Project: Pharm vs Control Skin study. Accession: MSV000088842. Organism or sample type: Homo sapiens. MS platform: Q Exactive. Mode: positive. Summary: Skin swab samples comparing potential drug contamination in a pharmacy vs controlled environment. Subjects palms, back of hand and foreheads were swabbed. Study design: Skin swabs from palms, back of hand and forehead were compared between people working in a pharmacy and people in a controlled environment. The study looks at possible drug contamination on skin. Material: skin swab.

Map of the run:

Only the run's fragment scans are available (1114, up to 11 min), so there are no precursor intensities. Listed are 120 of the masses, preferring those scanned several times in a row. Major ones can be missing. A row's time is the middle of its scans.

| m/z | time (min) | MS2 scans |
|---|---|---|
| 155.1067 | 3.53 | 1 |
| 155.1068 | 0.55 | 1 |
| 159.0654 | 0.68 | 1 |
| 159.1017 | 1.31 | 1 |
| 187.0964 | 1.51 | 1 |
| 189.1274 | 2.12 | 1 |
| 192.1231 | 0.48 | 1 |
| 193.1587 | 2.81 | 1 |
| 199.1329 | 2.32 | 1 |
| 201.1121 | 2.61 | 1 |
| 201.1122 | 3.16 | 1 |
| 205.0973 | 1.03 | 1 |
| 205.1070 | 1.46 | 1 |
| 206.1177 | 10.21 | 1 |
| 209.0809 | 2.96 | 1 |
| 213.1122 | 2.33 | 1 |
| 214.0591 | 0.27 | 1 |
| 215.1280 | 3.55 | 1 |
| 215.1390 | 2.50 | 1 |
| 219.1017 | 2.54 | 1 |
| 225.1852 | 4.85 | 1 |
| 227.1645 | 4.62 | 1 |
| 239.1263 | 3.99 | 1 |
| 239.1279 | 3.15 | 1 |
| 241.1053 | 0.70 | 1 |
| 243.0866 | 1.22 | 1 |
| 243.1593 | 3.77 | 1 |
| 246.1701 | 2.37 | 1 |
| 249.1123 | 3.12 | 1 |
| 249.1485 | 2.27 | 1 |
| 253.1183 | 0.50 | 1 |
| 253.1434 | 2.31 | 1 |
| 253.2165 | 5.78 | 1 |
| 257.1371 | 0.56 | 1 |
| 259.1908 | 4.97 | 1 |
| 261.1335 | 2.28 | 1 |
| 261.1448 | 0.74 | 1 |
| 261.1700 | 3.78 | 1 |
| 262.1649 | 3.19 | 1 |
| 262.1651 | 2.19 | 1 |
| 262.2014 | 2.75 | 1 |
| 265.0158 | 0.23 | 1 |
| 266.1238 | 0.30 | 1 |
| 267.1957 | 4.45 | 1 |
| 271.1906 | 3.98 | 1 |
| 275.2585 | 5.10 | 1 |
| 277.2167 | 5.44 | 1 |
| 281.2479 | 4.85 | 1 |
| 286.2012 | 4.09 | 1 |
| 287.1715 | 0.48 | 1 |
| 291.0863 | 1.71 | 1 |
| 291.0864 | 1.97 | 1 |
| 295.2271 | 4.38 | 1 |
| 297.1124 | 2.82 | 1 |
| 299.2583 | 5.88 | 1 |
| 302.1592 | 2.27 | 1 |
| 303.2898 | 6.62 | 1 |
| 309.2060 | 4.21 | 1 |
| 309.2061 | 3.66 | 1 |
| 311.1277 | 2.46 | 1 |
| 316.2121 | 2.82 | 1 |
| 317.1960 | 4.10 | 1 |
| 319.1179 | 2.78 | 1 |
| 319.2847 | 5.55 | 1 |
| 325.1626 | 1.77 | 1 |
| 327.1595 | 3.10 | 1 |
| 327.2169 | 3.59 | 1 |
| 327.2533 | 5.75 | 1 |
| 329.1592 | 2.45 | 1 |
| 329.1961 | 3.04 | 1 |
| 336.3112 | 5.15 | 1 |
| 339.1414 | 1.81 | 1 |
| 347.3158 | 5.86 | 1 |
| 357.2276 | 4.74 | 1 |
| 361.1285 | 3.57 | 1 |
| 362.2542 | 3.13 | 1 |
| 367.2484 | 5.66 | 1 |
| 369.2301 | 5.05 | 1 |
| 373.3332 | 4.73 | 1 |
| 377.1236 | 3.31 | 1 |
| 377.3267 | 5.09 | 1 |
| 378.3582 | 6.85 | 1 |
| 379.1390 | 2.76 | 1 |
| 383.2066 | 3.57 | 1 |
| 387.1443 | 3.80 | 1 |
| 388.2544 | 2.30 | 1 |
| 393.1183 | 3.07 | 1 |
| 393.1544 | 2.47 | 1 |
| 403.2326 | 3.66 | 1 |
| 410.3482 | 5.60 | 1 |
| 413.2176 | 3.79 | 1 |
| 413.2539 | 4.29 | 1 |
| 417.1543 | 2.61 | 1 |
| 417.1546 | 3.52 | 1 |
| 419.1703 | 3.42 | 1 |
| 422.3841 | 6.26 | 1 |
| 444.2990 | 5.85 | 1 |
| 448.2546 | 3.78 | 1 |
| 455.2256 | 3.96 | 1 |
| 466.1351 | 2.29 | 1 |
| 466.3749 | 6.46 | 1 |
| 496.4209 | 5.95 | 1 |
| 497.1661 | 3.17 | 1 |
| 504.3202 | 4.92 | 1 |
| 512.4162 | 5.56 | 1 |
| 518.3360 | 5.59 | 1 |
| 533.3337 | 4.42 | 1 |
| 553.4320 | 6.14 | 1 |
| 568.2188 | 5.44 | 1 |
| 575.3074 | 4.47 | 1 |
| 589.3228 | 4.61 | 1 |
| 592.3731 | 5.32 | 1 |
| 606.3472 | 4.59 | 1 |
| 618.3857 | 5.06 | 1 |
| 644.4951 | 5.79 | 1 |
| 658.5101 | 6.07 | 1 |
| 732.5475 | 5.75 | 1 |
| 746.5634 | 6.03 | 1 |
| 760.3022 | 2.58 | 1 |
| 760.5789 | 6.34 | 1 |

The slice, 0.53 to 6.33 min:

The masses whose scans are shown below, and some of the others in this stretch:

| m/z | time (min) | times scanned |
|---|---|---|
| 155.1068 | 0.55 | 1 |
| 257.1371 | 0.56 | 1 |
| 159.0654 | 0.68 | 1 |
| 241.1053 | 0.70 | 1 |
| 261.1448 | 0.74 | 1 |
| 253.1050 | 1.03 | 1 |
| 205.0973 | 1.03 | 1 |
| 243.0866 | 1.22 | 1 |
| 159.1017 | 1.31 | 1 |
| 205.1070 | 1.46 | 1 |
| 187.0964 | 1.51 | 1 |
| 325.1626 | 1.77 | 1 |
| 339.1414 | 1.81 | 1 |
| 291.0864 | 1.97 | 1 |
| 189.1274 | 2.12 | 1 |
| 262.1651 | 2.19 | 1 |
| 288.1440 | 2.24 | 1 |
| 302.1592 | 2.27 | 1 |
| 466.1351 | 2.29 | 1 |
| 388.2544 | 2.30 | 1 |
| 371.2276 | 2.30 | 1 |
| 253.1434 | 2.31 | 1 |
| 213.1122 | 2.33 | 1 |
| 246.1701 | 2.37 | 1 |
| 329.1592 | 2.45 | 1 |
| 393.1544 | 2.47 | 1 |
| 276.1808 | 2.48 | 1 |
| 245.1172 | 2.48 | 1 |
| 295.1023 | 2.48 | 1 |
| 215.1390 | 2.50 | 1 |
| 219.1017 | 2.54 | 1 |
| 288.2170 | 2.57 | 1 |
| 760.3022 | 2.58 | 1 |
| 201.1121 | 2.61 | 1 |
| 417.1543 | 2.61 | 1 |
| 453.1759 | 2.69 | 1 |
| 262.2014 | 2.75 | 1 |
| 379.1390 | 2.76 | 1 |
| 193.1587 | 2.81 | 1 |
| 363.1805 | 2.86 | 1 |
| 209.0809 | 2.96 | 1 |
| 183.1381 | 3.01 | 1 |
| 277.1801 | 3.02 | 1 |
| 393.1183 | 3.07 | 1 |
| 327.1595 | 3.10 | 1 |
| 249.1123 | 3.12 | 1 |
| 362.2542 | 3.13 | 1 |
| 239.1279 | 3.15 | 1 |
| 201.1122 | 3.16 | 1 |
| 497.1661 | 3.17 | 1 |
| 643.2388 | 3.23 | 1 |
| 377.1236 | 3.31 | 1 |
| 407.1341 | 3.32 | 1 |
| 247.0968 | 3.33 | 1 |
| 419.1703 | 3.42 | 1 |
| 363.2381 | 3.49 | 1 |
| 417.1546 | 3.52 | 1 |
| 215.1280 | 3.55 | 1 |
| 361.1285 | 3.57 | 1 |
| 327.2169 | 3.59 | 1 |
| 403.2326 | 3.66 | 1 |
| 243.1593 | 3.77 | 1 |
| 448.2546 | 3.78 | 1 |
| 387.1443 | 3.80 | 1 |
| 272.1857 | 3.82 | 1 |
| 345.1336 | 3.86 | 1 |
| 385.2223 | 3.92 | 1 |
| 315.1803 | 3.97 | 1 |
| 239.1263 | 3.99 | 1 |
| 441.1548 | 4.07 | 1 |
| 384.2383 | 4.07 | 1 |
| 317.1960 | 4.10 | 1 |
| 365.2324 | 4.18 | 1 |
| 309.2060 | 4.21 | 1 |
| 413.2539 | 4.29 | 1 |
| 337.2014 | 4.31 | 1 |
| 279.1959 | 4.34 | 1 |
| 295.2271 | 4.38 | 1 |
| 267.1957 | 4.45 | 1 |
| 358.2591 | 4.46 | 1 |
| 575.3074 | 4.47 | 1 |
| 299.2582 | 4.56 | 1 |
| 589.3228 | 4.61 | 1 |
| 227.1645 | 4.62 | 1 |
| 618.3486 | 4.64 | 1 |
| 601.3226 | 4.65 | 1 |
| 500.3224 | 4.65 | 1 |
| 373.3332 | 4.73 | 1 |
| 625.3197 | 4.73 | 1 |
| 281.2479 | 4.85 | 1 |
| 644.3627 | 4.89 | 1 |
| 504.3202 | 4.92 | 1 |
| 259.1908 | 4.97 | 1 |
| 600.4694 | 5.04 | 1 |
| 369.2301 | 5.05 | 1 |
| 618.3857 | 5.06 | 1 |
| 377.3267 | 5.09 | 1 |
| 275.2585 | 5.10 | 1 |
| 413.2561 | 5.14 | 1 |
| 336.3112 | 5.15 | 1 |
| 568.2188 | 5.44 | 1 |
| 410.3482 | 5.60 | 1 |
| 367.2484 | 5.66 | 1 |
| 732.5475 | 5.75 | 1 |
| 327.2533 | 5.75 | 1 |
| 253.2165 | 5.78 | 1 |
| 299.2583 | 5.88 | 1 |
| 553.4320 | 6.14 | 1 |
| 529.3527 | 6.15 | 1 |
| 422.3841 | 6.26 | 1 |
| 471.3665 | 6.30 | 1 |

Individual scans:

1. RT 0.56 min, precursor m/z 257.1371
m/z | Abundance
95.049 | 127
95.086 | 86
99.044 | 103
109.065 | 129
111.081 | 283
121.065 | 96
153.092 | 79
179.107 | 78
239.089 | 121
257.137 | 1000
By mass alone: 121.065 C8H9O+, 111.081 C7H11O+, 109.065 C7H9O+, 99.044 C5H7O2+, 95.086 C7H11+, 95.049 C6H7O+.

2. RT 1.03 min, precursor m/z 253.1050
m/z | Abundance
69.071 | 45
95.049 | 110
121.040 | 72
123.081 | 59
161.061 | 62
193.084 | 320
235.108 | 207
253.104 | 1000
Ion formula C11H18NaO5+; adduct and structure open. Another ion of the same compound would help confirm this.
Annotated peaks:
  m/z 253.104 C11H18NaO5+ (precursor)
  m/z 193.084 C9H14NaO3+
  m/z 161.061 C10H9O2+
  m/z 123.081 C8H11O+
  m/z 95.049 C6H7O+
  m/z 69.071 C5H9+

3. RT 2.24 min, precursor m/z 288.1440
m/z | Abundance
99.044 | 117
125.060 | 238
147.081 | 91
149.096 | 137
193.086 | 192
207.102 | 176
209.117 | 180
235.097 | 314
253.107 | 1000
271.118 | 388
Ion formula C13H22NO6+; adduct and structure open.
Annotated peaks:
  m/z 271.118 C13H19O6+
  m/z 253.107 C13H17O5+
  m/z 235.097 C13H15O4+
  m/z 209.117 C12H17O3+
  m/z 207.102 C12H15O3+
  m/z 193.086 C11H13O3+
  m/z 149.096 C10H13O+
  m/z 147.081 C10H11O+
  m/z 125.060 C7H9O2+
  m/z 99.044 C5H7O2+

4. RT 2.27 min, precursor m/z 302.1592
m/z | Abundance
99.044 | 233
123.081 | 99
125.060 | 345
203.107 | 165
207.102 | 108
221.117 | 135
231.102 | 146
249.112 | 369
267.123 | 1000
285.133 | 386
Ion C14H24NO6+, likely [M+NH4]+ of C14H20O6; structure open.
Annotated peaks:
  m/z 285.133 C14H21O6+
  m/z 267.123 C14H19O5+
  m/z 249.112 C14H17O4+
  m/z 231.102 C14H15O3+
  m/z 221.117 C13H17O3+
  m/z 207.102 C12H15O3+
  m/z 203.107 C13H15O2+
  m/z 125.060 C7H9O2+
  m/z 123.081 C8H11O+
  m/z 99.044 C5H7O2+

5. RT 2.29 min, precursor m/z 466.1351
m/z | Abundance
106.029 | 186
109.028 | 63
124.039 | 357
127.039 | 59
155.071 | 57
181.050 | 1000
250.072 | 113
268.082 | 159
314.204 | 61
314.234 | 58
Ion formula C21H24NO11+; adduct and structure open. Class: Tannins.
Annotated peaks:
  m/z 268.082 C12H14NO6+
  m/z 250.072 C12H12NO5+
  m/z 181.050 C9H9O4+
  m/z 155.071 C8H11O3+
  m/z 127.039 C6H7O3+
  m/z 124.039 C6H6NO2+
  m/z 109.028 C6H5O2+
  m/z 106.029 C6H4NO+

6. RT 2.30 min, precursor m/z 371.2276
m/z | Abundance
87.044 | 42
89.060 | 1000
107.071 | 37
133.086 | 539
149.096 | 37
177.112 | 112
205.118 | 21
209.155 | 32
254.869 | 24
Best structure, with high confidence: Octaethylene glycol, OCCOCCOCCOCCOCCOCCOCCOCCO (C16H34O9, [M+H]+). Class: Organooxygen compounds.
Ranked candidates for C16H34O9 [M+H]+:
  Octaethylene glycol, OCCOCCOCCOCCOCCOCCOCCOCCO 0.92
  none of these 0.08
Annotated peaks:
  m/z 177.112 C8H17O4+
  m/z 133.086 C6H13O3+
  m/z 89.060 C4H9O2+
  m/z 87.044 C4H7O2+

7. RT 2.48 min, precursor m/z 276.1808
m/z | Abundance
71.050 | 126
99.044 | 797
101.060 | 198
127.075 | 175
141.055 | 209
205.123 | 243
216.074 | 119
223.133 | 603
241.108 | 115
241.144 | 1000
Ion formula C13H26NO5+; adduct and structure open.
Annotated peaks:
  m/z 241.144 C13H21O4+
  m/z 223.133 C13H19O3+
  m/z 205.123 C13H17O2+
  m/z 141.055 C7H9O3+
  m/z 127.075 C7H11O2+
  m/z 101.060 C5H9O2+
  m/z 99.044 C5H7O2+
  m/z 71.050 C4H7O+

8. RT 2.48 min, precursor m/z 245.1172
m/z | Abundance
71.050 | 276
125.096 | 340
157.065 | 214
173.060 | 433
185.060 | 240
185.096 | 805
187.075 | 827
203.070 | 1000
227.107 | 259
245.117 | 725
Ion formula C15H17O3+; adduct and structure open.
Annotated peaks:
  m/z 245.117 C15H17O3+ (precursor)
  m/z 227.107 C15H15O2+
  m/z 203.070 C12H11O3+
  m/z 187.075 C12H11O2+
  m/z 185.096 C13H13O+
  m/z 185.060 C12H9O2+
  m/z 173.060 C11H9O2+
  m/z 157.065 C11H9O+
  m/z 125.096 C8H13O+
  m/z 71.050 C4H7O+

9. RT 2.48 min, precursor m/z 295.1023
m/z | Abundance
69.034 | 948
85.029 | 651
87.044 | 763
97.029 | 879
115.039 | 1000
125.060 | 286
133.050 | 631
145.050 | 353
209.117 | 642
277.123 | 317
Ion C11H19O9+, likely [M+H]+ of C11H18O9; structure open.
Annotated peaks:
  m/z 145.050 C6H9O4+
  m/z 133.050 C5H9O4+
  m/z 125.060 C7H9O2+
  m/z 115.039 C5H7O3+
  m/z 97.029 C5H5O2+
  m/z 87.044 C4H7O2+
  m/z 85.029 C4H5O2+
  m/z 69.034 C4H5O+

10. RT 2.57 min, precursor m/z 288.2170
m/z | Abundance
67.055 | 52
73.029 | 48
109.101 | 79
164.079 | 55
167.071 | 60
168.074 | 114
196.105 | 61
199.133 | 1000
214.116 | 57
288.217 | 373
Ion formula C15H30NO4+; adduct and structure open.
Annotated peaks:
  m/z 288.217 C15H30NO4+ (precursor)
  m/z 199.133 C11H19O3+
  m/z 109.101 C8H13+
  m/z 73.029 C3H5O2+
  m/z 67.055 C5H7+

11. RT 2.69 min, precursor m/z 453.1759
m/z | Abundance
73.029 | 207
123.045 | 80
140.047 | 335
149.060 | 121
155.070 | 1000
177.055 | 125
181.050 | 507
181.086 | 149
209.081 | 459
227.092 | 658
Ion formula C22H29O10+; adduct and structure open. Class: Organooxygen compounds.
Annotated peaks:
  m/z 227.092 C11H15O5+
  m/z 209.081 C11H13O4+
  m/z 181.086 C10H13O3+
  m/z 181.050 C9H9O4+
  m/z 177.055 C10H9O3+
  m/z 155.070 C8H11O3+
  m/z 149.060 C9H9O2+
  m/z 140.047 C7H8O3+•
  m/z 123.045 C7H7O2+
  m/z 73.029 C3H5O2+

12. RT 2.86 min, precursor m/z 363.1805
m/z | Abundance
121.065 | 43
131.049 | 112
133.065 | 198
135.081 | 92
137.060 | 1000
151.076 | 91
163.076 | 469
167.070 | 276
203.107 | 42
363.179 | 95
Ion formula C20H27O6+; adduct and structure open.
Annotated peaks:
  m/z 363.179 C20H27O6+ (precursor)
  m/z 203.107 C13H15O2+
  m/z 167.070 C9H11O3+
  m/z 163.076 C10H11O2+
  m/z 151.076 C9H11O2+
  m/z 137.060 C8H9O2+
  m/z 135.081 C9H11O+
  m/z 133.065 C9H9O+
  m/z 131.049 C9H7O+
  m/z 121.065 C8H9O+

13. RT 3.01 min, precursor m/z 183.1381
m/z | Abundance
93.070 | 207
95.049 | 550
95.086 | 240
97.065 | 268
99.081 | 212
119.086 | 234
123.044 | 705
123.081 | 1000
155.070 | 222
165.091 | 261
Ion formula C11H19O2+; adduct and structure open.
Annotated peaks:
  m/z 123.081 C8H11O+
  m/z 119.086 C9H11+
  m/z 99.081 C6H11O+
  m/z 97.065 C6H9O+
  m/z 95.086 C7H11+
  m/z 95.049 C6H7O+
  m/z 93.070 C7H9+

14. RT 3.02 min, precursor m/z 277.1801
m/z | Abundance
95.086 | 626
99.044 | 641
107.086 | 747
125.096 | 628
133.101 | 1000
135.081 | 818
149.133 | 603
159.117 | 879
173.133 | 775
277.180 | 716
Ion formula C17H25O3+; adduct and structure open.
Annotated peaks:
  m/z 277.180 C17H25O3+ (precursor)
  m/z 173.133 C13H17+
  m/z 159.117 C12H15+
  m/z 149.133 C11H17+
  m/z 135.081 C9H11O+
  m/z 133.101 C10H13+
  m/z 125.096 C8H13O+
  m/z 107.086 C8H11+
  m/z 99.044 C5H7O2+
  m/z 95.086 C7H11+

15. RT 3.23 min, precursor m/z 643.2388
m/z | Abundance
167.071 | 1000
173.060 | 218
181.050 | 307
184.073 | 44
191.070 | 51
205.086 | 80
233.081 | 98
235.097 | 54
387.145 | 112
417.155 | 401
Ion C33H39O13+, likely [M+H]+ of C33H38O13; structure open. Class: Furanoid lignans.
Annotated peaks:
  m/z 417.155 C22H25O8+
  m/z 387.145 C21H23O7+
  m/z 235.097 C13H15O4+
  m/z 233.081 C13H13O4+
  m/z 205.086 C12H13O3+
  m/z 191.070 C11H11O3+
  m/z 181.050 C9H9O4+
  m/z 173.060 C11H9O2+
  m/z 167.071 C9H11O3+

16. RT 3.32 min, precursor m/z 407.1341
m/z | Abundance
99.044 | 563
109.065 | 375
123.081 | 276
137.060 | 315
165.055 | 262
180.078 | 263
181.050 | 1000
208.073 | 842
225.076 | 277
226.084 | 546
Ion C20H23O9+, likely [M+H]+ of C20H22O9; structure open.
Annotated peaks:
  m/z 226.084 C11H14O5+•
  m/z 225.076 C11H13O5+
  m/z 208.073 C11H12O4+•
  m/z 181.050 C9H9O4+
  m/z 180.078 C10H12O3+•
  m/z 165.055 C9H9O3+
  m/z 137.060 C8H9O2+
  m/z 123.081 C8H11O+
  m/z 109.065 C7H9O+
  m/z 99.044 C5H7O2+

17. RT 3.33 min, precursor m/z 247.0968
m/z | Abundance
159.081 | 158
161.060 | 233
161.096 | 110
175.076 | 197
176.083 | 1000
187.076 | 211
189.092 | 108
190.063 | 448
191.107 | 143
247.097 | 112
Ion formula C14H15O4+; adduct and structure open.
Annotated peaks:
  m/z 247.097 C14H15O4+ (precursor)
  m/z 191.107 C12H15O2+
  m/z 190.063 C11H10O3+•
  m/z 189.092 C12H13O2+
  m/z 187.076 C12H11O2+
  m/z 176.083 C11H12O2+•
  m/z 175.076 C11H11O2+
  m/z 161.096 C11H13O+
  m/z 161.060 C10H9O2+
  m/z 159.081 C11H11O+

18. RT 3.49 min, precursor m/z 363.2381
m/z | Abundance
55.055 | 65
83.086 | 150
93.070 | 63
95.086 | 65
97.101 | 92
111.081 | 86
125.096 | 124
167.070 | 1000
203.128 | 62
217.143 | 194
Ion C18H35O7+, likely [M+H]+ of C18H34O7; structure open.
Annotated peaks:
  m/z 217.143 C11H21O4+
  m/z 203.128 C10H19O4+
  m/z 167.070 C9H11O3+
  m/z 125.096 C8H13O+
  m/z 111.081 C7H11O+
  m/z 97.101 C7H13+
  m/z 95.086 C7H11+
  m/z 93.070 C7H9+
  m/z 83.086 C6H11+
  m/z 55.055 C4H7+

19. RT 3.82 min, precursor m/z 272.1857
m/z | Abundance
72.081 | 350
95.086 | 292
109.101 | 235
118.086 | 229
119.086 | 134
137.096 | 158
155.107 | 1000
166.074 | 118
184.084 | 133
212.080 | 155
Ion C14H26NO4+, likely [M+H]+ of C14H25NO4; structure open. Class: Carboxylic acids and derivatives.
Annotated peaks:
  m/z 155.107 C9H15O2+
  m/z 137.096 C9H13O+
  m/z 119.086 C9H11+
  m/z 118.086 C5H12NO2+
  m/z 109.101 C8H13+
  m/z 95.086 C7H11+
  m/z 72.081 C4H10N+

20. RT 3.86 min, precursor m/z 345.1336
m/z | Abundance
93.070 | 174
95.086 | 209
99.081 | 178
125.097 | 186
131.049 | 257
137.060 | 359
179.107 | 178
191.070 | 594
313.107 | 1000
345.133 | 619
Ion formula C19H21O6+; adduct and structure open.
Annotated peaks:
  m/z 345.133 C19H21O6+ (precursor)
  m/z 313.107 C18H17O5+
  m/z 191.070 C11H11O3+
  m/z 179.107 C11H15O2+
  m/z 137.060 C8H9O2+
  m/z 131.049 C9H7O+
  m/z 125.097 C8H13O+
  m/z 99.081 C6H11O+
  m/z 95.086 C7H11+
  m/z 93.070 C7H9+

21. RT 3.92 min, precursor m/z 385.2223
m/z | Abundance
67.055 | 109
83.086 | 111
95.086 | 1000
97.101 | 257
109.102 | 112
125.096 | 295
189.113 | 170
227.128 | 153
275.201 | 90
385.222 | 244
Formula only (level 4): ion C20H33O7+; adduct uncertain.
Annotated peaks:
  m/z 385.222 C20H33O7+ (precursor)
  m/z 275.201 C18H27O2+
  m/z 227.128 C12H19O4+
  m/z 189.113 C9H17O4+
  m/z 125.096 C8H13O+
  m/z 109.102 C8H13+
  m/z 97.101 C7H13+
  m/z 95.086 C7H11+
  m/z 83.086 C6H11+
  m/z 67.055 C5H7+

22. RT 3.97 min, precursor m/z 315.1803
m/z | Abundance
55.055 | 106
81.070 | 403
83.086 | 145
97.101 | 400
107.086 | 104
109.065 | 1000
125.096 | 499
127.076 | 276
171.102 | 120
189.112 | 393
Ion formula C16H27O6+; adduct and structure open.
Annotated peaks:
  m/z 189.112 C9H17O4+
  m/z 171.102 C9H15O3+
  m/z 127.076 C7H11O2+
  m/z 125.096 C8H13O+
  m/z 109.065 C7H9O+
  m/z 107.086 C8H11+
  m/z 97.101 C7H13+
  m/z 83.086 C6H11+
  m/z 81.070 C6H9+
  m/z 55.055 C4H7+

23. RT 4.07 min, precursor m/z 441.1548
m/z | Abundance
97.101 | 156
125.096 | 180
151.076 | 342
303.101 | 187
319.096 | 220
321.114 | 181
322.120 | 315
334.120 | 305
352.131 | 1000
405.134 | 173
Best ion formula, uncertain: C24H25O8+.
Annotated peaks:
  m/z 405.134 C24H21O6+
  m/z 352.131 C21H20O5+•
  m/z 334.120 C21H18O4+•
  m/z 322.120 C20H18O4+•
  m/z 319.096 C20H15O4+
  m/z 303.101 C20H15O3+
  m/z 151.076 C9H11O2+
  m/z 125.096 C8H13O+
  m/z 97.101 C7H13+

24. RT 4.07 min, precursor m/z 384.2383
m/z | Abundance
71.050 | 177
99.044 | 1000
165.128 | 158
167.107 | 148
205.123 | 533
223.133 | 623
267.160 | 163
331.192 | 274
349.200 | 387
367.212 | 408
Best formula C20H30O6 as [M+NH4]+; not identified further.
Annotated peaks:
  m/z 367.212 C20H31O6+
  m/z 267.160 C15H23O4+
  m/z 223.133 C13H19O3+
  m/z 205.123 C13H17O2+
  m/z 167.107 C10H15O2+
  m/z 165.128 C11H17O+
  m/z 99.044 C5H7O2+
  m/z 71.050 C4H7O+

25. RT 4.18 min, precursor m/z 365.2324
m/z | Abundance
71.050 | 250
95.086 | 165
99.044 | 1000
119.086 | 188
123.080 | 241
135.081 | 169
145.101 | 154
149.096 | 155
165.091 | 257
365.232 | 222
Ion formula C21H33O5+; adduct and structure open.
Annotated peaks:
  m/z 365.232 C21H33O5+ (precursor)
  m/z 165.091 C10H13O2+
  m/z 149.096 C10H13O+
  m/z 145.101 C11H13+
  m/z 135.081 C9H11O+
  m/z 123.080 C8H11O+
  m/z 119.086 C9H11+
  m/z 99.044 C5H7O2+
  m/z 95.086 C7H11+
  m/z 71.050 C4H7O+

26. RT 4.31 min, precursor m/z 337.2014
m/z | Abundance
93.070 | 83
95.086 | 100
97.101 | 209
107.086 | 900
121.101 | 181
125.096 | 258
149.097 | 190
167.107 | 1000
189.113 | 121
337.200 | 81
Ion formula C19H29O5+; adduct and structure open.
Annotated peaks:
  m/z 337.200 C19H29O5+ (precursor)
  m/z 189.113 C9H17O4+
  m/z 167.107 C10H15O2+
  m/z 149.097 C10H13O+
  m/z 125.096 C8H13O+
  m/z 121.101 C9H13+
  m/z 107.086 C8H11+
  m/z 97.101 C7H13+
  m/z 95.086 C7H11+
  m/z 93.070 C7H9+

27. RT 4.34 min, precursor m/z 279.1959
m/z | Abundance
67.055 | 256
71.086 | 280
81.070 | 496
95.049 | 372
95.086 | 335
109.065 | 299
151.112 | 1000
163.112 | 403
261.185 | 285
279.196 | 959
Level 3: related to FA 18:3;O, with -CH4 (-16.0313 Da). 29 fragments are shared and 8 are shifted. Likely C17H26O3, observed as [M+H]+. The scaffold is a hypothesis.
Annotated peaks:
  m/z 279.196 C17H27O3+ (precursor)
  m/z 261.185 C17H25O2+
  m/z 163.112 C11H15O+
  m/z 151.112 C10H15O+
  m/z 109.065 C7H9O+
  m/z 95.086 C7H11+
  m/z 95.049 C6H7O+
  m/z 81.070 C6H9+
  m/z 71.086 C5H11+
  m/z 67.055 C5H7+

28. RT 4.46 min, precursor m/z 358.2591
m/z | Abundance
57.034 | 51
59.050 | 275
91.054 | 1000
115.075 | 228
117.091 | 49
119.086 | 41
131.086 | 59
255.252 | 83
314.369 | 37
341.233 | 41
Ion formula C19H36NO5+; adduct and structure open. Class: Benzene and substituted derivatives.
Annotated peaks:
  m/z 341.233 C19H33O5+
  m/z 131.086 C10H11+
  m/z 119.086 C9H11+
  m/z 117.091 C6H13O2+
  m/z 115.075 C6H11O2+
  m/z 91.054 C7H7+
  m/z 59.050 C3H7O+
  m/z 57.034 C3H5O+

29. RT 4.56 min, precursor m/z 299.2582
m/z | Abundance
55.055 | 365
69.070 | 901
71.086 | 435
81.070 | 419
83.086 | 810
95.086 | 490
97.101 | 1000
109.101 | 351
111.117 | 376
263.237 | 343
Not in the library, but it fragments like FA 18:2 offset by +18.0106 = +H2O. 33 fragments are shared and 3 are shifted. That gives C18H35O3+. Most simply water added: a hydrated form, or a less dehydrated ion of the same compound, position undetermined. The formula is firmer than the structure.
Annotated peaks:
  m/z 263.237 C18H31O+
  m/z 111.117 C8H15+
  m/z 109.101 C8H13+
  m/z 97.101 C7H13+
  m/z 95.086 C7H11+
  m/z 83.086 C6H11+
  m/z 81.070 C6H9+
  m/z 71.086 C5H11+
  m/z 69.070 C5H9+

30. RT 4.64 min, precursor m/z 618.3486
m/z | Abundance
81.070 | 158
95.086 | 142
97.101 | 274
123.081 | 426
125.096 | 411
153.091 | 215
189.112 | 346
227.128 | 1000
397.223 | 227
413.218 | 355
Ion formula C30H52NO12+; adduct and structure open. Another ion of the same compound would help confirm this.
Annotated peaks:
  m/z 413.218 C21H33O8+
  m/z 397.223 C21H33O7+
  m/z 227.128 C12H19O4+
  m/z 189.112 C9H17O4+
  m/z 153.091 C9H13O2+
  m/z 125.096 C8H13O+
  m/z 123.081 C8H11O+
  m/z 97.101 C7H13+
  m/z 95.086 C7H11+
  m/z 81.070 C6H9+

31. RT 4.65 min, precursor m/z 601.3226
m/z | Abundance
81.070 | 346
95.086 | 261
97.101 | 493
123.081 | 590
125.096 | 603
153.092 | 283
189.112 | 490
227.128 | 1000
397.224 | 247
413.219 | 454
Ion C30H49O12+, likely [M+H]+ of C30H48O12; structure open.
Annotated peaks:
  m/z 397.224 C21H33O7+
  m/z 227.128 C12H19O4+
  m/z 189.112 C9H17O4+
  m/z 153.092 C9H13O2+
  m/z 125.096 C8H13O+
  m/z 123.081 C8H11O+
  m/z 97.101 C7H13+
  m/z 95.086 C7H11+
  m/z 81.070 C6H9+

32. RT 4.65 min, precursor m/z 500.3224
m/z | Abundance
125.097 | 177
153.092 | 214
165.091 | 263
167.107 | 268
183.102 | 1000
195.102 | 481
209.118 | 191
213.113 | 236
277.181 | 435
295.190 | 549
Ion C26H46NO8+, likely [M+NH4]+ of C26H42O8; structure open.
Annotated peaks:
  m/z 295.190 C17H27O4+
  m/z 277.181 C17H25O3+
  m/z 213.113 C11H17O4+
  m/z 209.118 C12H17O3+
  m/z 195.102 C11H15O3+
  m/z 183.102 C10H15O3+
  m/z 167.107 C10H15O2+
  m/z 165.091 C10H13O2+
  m/z 153.092 C9H13O2+
  m/z 125.097 C8H13O+

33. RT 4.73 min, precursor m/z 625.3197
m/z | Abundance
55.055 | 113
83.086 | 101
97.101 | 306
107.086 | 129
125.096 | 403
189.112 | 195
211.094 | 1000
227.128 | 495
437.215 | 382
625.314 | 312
Best ion formula, uncertain: C30H50NaO12+.
Annotated peaks:
  m/z 625.314 C30H50NaO12+ (precursor)
  m/z 437.215 C21H34NaO8+
  m/z 227.128 C12H19O4+
  m/z 211.094 C9H16NaO4+
  m/z 189.112 C9H17O4+
  m/z 125.096 C8H13O+
  m/z 107.086 C8H11+
  m/z 97.101 C7H13+
  m/z 83.086 C6H11+
  m/z 55.055 C4H7+

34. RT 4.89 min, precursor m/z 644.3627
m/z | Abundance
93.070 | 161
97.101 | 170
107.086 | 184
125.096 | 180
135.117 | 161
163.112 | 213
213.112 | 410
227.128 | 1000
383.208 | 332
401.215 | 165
By mass alone: 163.112 C11H15O+, 135.117 C10H15+, 125.096 C8H13O+, 107.086 C8H11+, 97.101 C7H13+, 93.070 C7H9+.

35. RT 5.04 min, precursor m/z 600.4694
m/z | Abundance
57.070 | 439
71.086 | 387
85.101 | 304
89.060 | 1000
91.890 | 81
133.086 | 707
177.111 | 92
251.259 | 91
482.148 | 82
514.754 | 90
Tentatively Polidocanol, CCCCCCCCCCCCOCCOCCOCCOCCOCCOCCOCCOCCOCCO or a related isomer (C30H62O10, [M+NH4]+). Class: Organooxygen compounds.
Annotated peaks:
  m/z 177.111 C8H17O4+
  m/z 133.086 C6H13O3+
  m/z 89.060 C4H9O2+
  m/z 85.101 C6H13+
  m/z 71.086 C5H11+
  m/z 57.070 C4H9+

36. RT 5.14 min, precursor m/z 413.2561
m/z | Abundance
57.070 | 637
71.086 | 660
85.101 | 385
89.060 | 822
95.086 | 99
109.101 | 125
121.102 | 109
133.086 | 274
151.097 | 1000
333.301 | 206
Tentatively 2-[2-(2-tridecoxyethoxy)ethoxy]ethyl hydrogen sulfate, CCCCCCCCCCCCCOCCOCCOCCOS(=O)(=O)O or a related isomer (C19H40O7S, [M+H]+). Class: Organic sulfuric acids and derivatives.
Annotated peaks:
  m/z 333.301 C19H41O4+
  m/z 151.097 C6H15O4+
  m/z 133.086 C6H13O3+
  m/z 121.102 C9H13+
  m/z 109.101 C8H13+
  m/z 95.086 C7H11+
  m/z 89.060 C4H9O2+
  m/z 85.101 C6H13+
  m/z 71.086 C5H11+
  m/z 57.070 C4H9+

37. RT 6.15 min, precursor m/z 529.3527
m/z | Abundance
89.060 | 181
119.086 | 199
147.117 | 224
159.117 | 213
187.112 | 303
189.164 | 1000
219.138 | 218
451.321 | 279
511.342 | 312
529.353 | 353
Best ion formula, uncertain: C32H49O6+. This spectrum alone may not be enough to confirm it.
Annotated peaks:
  m/z 529.353 C32H49O6+ (precursor)
  m/z 511.342 C32H47O5+
  m/z 451.321 C30H43O3+
  m/z 219.138 C14H19O2+
  m/z 189.164 C14H21+
  m/z 187.112 C13H15O+
  m/z 159.117 C12H15+
  m/z 147.117 C11H15+
  m/z 119.086 C9H11+

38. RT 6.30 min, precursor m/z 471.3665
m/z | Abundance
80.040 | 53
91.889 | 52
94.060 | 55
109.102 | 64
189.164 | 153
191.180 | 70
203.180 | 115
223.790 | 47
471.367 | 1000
Ion C25H52NaO6+, likely [M+Na]+ of C25H52O6; structure open. Another ion of the same compound would help confirm this.
Annotated peaks:
  m/z 471.367 C25H52NaO6+ (precursor)
  m/z 203.180 C15H23+
  m/z 191.180 C14H23+
  m/z 189.164 C14H21+
  m/z 109.102 C8H13+

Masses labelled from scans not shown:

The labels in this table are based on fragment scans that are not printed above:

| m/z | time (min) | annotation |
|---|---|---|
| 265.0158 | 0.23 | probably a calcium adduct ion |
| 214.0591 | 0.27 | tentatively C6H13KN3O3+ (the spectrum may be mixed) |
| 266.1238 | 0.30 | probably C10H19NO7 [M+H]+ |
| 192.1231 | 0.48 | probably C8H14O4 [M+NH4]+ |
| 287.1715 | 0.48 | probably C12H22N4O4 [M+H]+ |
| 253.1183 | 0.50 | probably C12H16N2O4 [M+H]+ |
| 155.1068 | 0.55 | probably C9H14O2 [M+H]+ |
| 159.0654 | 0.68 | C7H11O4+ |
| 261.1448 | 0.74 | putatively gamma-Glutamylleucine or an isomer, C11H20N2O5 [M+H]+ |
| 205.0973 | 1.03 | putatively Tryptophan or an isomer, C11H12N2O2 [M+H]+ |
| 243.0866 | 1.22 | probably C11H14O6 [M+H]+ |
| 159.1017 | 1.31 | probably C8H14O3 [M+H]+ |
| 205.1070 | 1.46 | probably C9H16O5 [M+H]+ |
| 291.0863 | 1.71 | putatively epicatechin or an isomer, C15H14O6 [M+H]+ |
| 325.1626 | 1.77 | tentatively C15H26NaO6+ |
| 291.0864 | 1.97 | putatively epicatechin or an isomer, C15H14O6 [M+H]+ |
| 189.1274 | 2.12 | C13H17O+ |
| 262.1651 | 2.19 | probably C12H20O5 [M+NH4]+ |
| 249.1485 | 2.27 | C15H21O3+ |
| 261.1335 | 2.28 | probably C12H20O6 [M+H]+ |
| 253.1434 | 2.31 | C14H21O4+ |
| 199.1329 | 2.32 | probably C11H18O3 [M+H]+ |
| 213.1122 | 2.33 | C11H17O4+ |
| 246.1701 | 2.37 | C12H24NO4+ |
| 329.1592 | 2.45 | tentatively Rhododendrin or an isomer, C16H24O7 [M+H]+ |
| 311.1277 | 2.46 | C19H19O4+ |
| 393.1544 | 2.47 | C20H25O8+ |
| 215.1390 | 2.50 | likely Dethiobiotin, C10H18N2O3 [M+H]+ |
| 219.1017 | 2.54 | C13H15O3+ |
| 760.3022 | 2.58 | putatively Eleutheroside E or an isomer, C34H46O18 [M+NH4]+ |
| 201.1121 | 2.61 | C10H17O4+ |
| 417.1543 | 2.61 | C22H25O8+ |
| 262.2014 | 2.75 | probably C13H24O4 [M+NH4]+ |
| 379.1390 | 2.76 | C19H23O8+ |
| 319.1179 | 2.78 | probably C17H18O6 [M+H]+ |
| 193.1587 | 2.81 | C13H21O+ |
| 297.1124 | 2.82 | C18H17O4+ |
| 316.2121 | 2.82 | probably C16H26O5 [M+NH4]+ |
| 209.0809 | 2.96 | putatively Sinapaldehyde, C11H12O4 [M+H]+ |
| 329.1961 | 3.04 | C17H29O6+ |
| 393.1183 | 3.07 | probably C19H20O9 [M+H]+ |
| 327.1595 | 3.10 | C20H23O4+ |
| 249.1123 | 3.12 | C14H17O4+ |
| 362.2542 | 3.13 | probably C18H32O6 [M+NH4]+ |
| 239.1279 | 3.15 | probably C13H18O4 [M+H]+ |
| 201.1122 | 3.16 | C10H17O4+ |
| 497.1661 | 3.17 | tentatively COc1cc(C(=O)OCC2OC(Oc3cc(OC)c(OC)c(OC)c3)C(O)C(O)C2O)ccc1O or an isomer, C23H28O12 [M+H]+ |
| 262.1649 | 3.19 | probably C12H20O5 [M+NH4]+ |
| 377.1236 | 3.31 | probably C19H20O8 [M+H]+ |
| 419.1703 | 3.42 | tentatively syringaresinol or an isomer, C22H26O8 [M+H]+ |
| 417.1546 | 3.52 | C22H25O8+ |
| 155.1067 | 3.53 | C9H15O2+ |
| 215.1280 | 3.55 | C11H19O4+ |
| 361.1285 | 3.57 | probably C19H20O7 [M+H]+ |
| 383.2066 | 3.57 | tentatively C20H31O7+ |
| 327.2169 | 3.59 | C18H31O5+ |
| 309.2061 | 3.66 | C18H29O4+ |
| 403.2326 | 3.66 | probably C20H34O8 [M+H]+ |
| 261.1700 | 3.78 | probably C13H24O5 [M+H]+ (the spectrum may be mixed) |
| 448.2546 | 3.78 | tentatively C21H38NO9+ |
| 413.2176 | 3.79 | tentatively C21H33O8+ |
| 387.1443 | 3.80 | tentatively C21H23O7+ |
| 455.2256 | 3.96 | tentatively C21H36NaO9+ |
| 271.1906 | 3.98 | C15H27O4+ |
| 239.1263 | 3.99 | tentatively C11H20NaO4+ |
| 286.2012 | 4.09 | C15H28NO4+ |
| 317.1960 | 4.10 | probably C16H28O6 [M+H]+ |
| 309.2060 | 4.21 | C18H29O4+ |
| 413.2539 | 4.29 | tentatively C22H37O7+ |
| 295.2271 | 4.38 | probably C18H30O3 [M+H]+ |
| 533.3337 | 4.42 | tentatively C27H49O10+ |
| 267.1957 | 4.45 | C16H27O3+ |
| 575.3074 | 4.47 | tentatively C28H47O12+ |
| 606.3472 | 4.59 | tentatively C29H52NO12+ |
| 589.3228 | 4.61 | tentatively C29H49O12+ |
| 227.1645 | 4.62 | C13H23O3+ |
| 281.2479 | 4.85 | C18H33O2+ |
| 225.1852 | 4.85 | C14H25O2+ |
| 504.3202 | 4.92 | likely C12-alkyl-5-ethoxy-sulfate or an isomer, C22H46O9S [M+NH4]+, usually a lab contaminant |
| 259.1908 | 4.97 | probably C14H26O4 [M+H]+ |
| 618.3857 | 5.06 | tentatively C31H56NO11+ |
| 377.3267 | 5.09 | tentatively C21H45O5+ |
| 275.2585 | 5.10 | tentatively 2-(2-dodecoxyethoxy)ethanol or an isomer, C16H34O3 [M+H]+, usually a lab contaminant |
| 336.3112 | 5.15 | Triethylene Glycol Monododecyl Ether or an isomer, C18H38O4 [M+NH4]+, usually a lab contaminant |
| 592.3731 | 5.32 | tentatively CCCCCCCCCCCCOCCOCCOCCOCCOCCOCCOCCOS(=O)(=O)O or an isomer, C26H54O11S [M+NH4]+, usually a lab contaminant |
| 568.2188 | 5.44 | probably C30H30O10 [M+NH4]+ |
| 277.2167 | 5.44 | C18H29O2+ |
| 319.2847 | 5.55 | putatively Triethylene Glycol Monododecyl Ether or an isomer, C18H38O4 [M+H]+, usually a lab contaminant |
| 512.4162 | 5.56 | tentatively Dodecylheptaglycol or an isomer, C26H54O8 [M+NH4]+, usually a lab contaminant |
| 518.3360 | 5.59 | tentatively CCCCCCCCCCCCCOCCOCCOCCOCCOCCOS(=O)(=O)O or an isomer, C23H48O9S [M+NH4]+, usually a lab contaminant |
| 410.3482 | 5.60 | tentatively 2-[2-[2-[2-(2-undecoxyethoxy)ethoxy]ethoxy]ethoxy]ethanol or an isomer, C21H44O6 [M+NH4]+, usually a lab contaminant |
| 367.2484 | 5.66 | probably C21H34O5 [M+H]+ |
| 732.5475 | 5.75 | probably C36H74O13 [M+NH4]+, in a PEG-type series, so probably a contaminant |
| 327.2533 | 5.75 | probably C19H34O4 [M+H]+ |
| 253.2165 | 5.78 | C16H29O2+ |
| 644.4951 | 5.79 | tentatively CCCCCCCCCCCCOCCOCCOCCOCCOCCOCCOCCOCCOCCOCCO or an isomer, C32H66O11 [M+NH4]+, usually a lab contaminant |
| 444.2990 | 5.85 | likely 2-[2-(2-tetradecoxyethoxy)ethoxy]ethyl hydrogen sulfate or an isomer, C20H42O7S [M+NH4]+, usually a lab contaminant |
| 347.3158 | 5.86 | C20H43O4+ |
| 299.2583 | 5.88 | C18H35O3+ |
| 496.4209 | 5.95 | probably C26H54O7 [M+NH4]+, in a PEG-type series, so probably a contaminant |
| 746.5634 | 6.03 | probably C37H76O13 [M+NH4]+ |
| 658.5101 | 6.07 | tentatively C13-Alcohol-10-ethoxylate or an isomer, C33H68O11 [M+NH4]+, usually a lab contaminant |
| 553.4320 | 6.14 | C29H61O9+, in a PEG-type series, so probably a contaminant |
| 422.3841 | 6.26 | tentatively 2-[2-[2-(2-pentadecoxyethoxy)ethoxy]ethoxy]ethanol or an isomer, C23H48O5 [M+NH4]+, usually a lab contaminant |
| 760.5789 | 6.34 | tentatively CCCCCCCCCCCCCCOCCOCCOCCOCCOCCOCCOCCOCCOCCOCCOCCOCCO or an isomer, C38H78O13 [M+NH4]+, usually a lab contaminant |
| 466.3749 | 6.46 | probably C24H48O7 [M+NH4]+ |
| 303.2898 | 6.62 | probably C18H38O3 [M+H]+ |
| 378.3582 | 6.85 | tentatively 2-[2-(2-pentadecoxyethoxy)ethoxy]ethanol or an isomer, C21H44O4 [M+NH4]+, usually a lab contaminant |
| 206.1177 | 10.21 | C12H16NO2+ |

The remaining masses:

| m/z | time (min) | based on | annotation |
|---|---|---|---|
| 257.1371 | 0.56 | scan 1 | unassigned |
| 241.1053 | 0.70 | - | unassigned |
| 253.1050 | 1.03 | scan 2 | probably C11H18NaO5+ |
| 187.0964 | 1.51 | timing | probably [M+H-H2O]+ of the molecule that gives 205.1070 (C9H16O5) |
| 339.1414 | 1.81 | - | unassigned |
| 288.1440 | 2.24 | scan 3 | C13H22NO6+ |
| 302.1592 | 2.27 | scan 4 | probably C14H20O6 [M+NH4]+ |
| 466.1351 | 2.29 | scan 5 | C21H24NO11+ |
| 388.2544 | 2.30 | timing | probably [M+NH4]+ of the molecule that gives 371.2276 (Octaethylene glycol), usually a lab contaminant |
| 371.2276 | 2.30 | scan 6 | Octaethylene glycol, C16H34O9 [M+H]+, usually a lab contaminant |
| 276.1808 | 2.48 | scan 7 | C13H26NO5+ |
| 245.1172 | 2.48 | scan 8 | C15H17O3+ |
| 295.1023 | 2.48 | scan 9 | probably C11H18O9 [M+H]+ |
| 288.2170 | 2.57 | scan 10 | C15H30NO4+ |
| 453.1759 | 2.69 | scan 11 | C22H29O10+ |
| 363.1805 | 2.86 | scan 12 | C20H27O6+ |
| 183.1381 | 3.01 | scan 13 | C11H19O2+ |
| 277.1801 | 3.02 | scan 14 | C17H25O3+ |
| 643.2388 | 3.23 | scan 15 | probably C33H38O13 [M+H]+ |
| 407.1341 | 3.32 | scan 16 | probably C20H22O9 [M+H]+ |
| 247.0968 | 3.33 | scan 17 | C14H15O4+ |
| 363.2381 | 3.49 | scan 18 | probably C18H34O7 [M+H]+ |
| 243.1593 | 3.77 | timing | probably [M+H-H2O]+ of the molecule that gives 261.1700 (C13H24O5) |
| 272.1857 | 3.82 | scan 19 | probably C14H25NO4 [M+H]+ |
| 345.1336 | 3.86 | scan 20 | C19H21O6+ |
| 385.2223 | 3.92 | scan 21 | C20H33O7+ |
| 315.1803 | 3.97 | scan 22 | C16H27O6+ |
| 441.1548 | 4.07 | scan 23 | tentatively C24H25O8+ |
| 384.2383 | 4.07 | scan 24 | probably C20H30O6 [M+NH4]+ |
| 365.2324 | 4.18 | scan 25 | C21H33O5+ |
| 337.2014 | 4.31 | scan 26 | C19H29O5+ |
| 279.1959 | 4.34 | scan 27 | probably C17H26O3 [M+H]+ |
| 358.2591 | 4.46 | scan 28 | C19H36NO5+ |
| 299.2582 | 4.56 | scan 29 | C18H35O3+ |
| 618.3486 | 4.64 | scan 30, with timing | probably [M+NH4]+ of the molecule that gives 601.3226 (C30H48O12) |
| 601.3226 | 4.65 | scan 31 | probably C30H48O12 [M+H]+ |
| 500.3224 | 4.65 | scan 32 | probably C26H42O8 [M+NH4]+ |
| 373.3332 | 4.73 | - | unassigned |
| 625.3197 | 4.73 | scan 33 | tentatively C30H50NaO12+ |
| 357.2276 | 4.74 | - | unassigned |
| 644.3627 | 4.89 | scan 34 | unassigned |
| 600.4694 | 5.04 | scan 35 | tentatively Polidocanol or an isomer, C30H62O10 [M+NH4]+, usually a lab contaminant |
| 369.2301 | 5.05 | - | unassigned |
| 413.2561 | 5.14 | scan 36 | tentatively 2-[2-(2-tridecoxyethoxy)ethoxy]ethyl hydrogen sulfate or an isomer, C19H40O7S [M+H]+, usually a lab contaminant |
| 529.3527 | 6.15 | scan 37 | tentatively C32H49O6+ |
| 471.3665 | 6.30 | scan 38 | probably C25H52O6 [M+Na]+ |

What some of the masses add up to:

- At 1.46 min, 2 masses probably come from one molecule, C9H16O5: 205.1070 [M+H]+ and 187.0964 [M+H-H2O]+.
- At 2.30 min, 2 masses probably come from one molecule, Octaethylene glycol (C16H34O9), usually a lab contaminant: 371.2276 [M+H]+ and 388.2544 [M+NH4]+.
- At 3.78 min, 2 masses probably come from one molecule, C13H24O5: 261.1700 [M+H]+ and 243.1593 [M+H-H2O]+.
- At 4.65 min, 2 masses probably come from one molecule, C30H48O12: 601.3226 [M+H]+ and 618.3486 [M+NH4]+.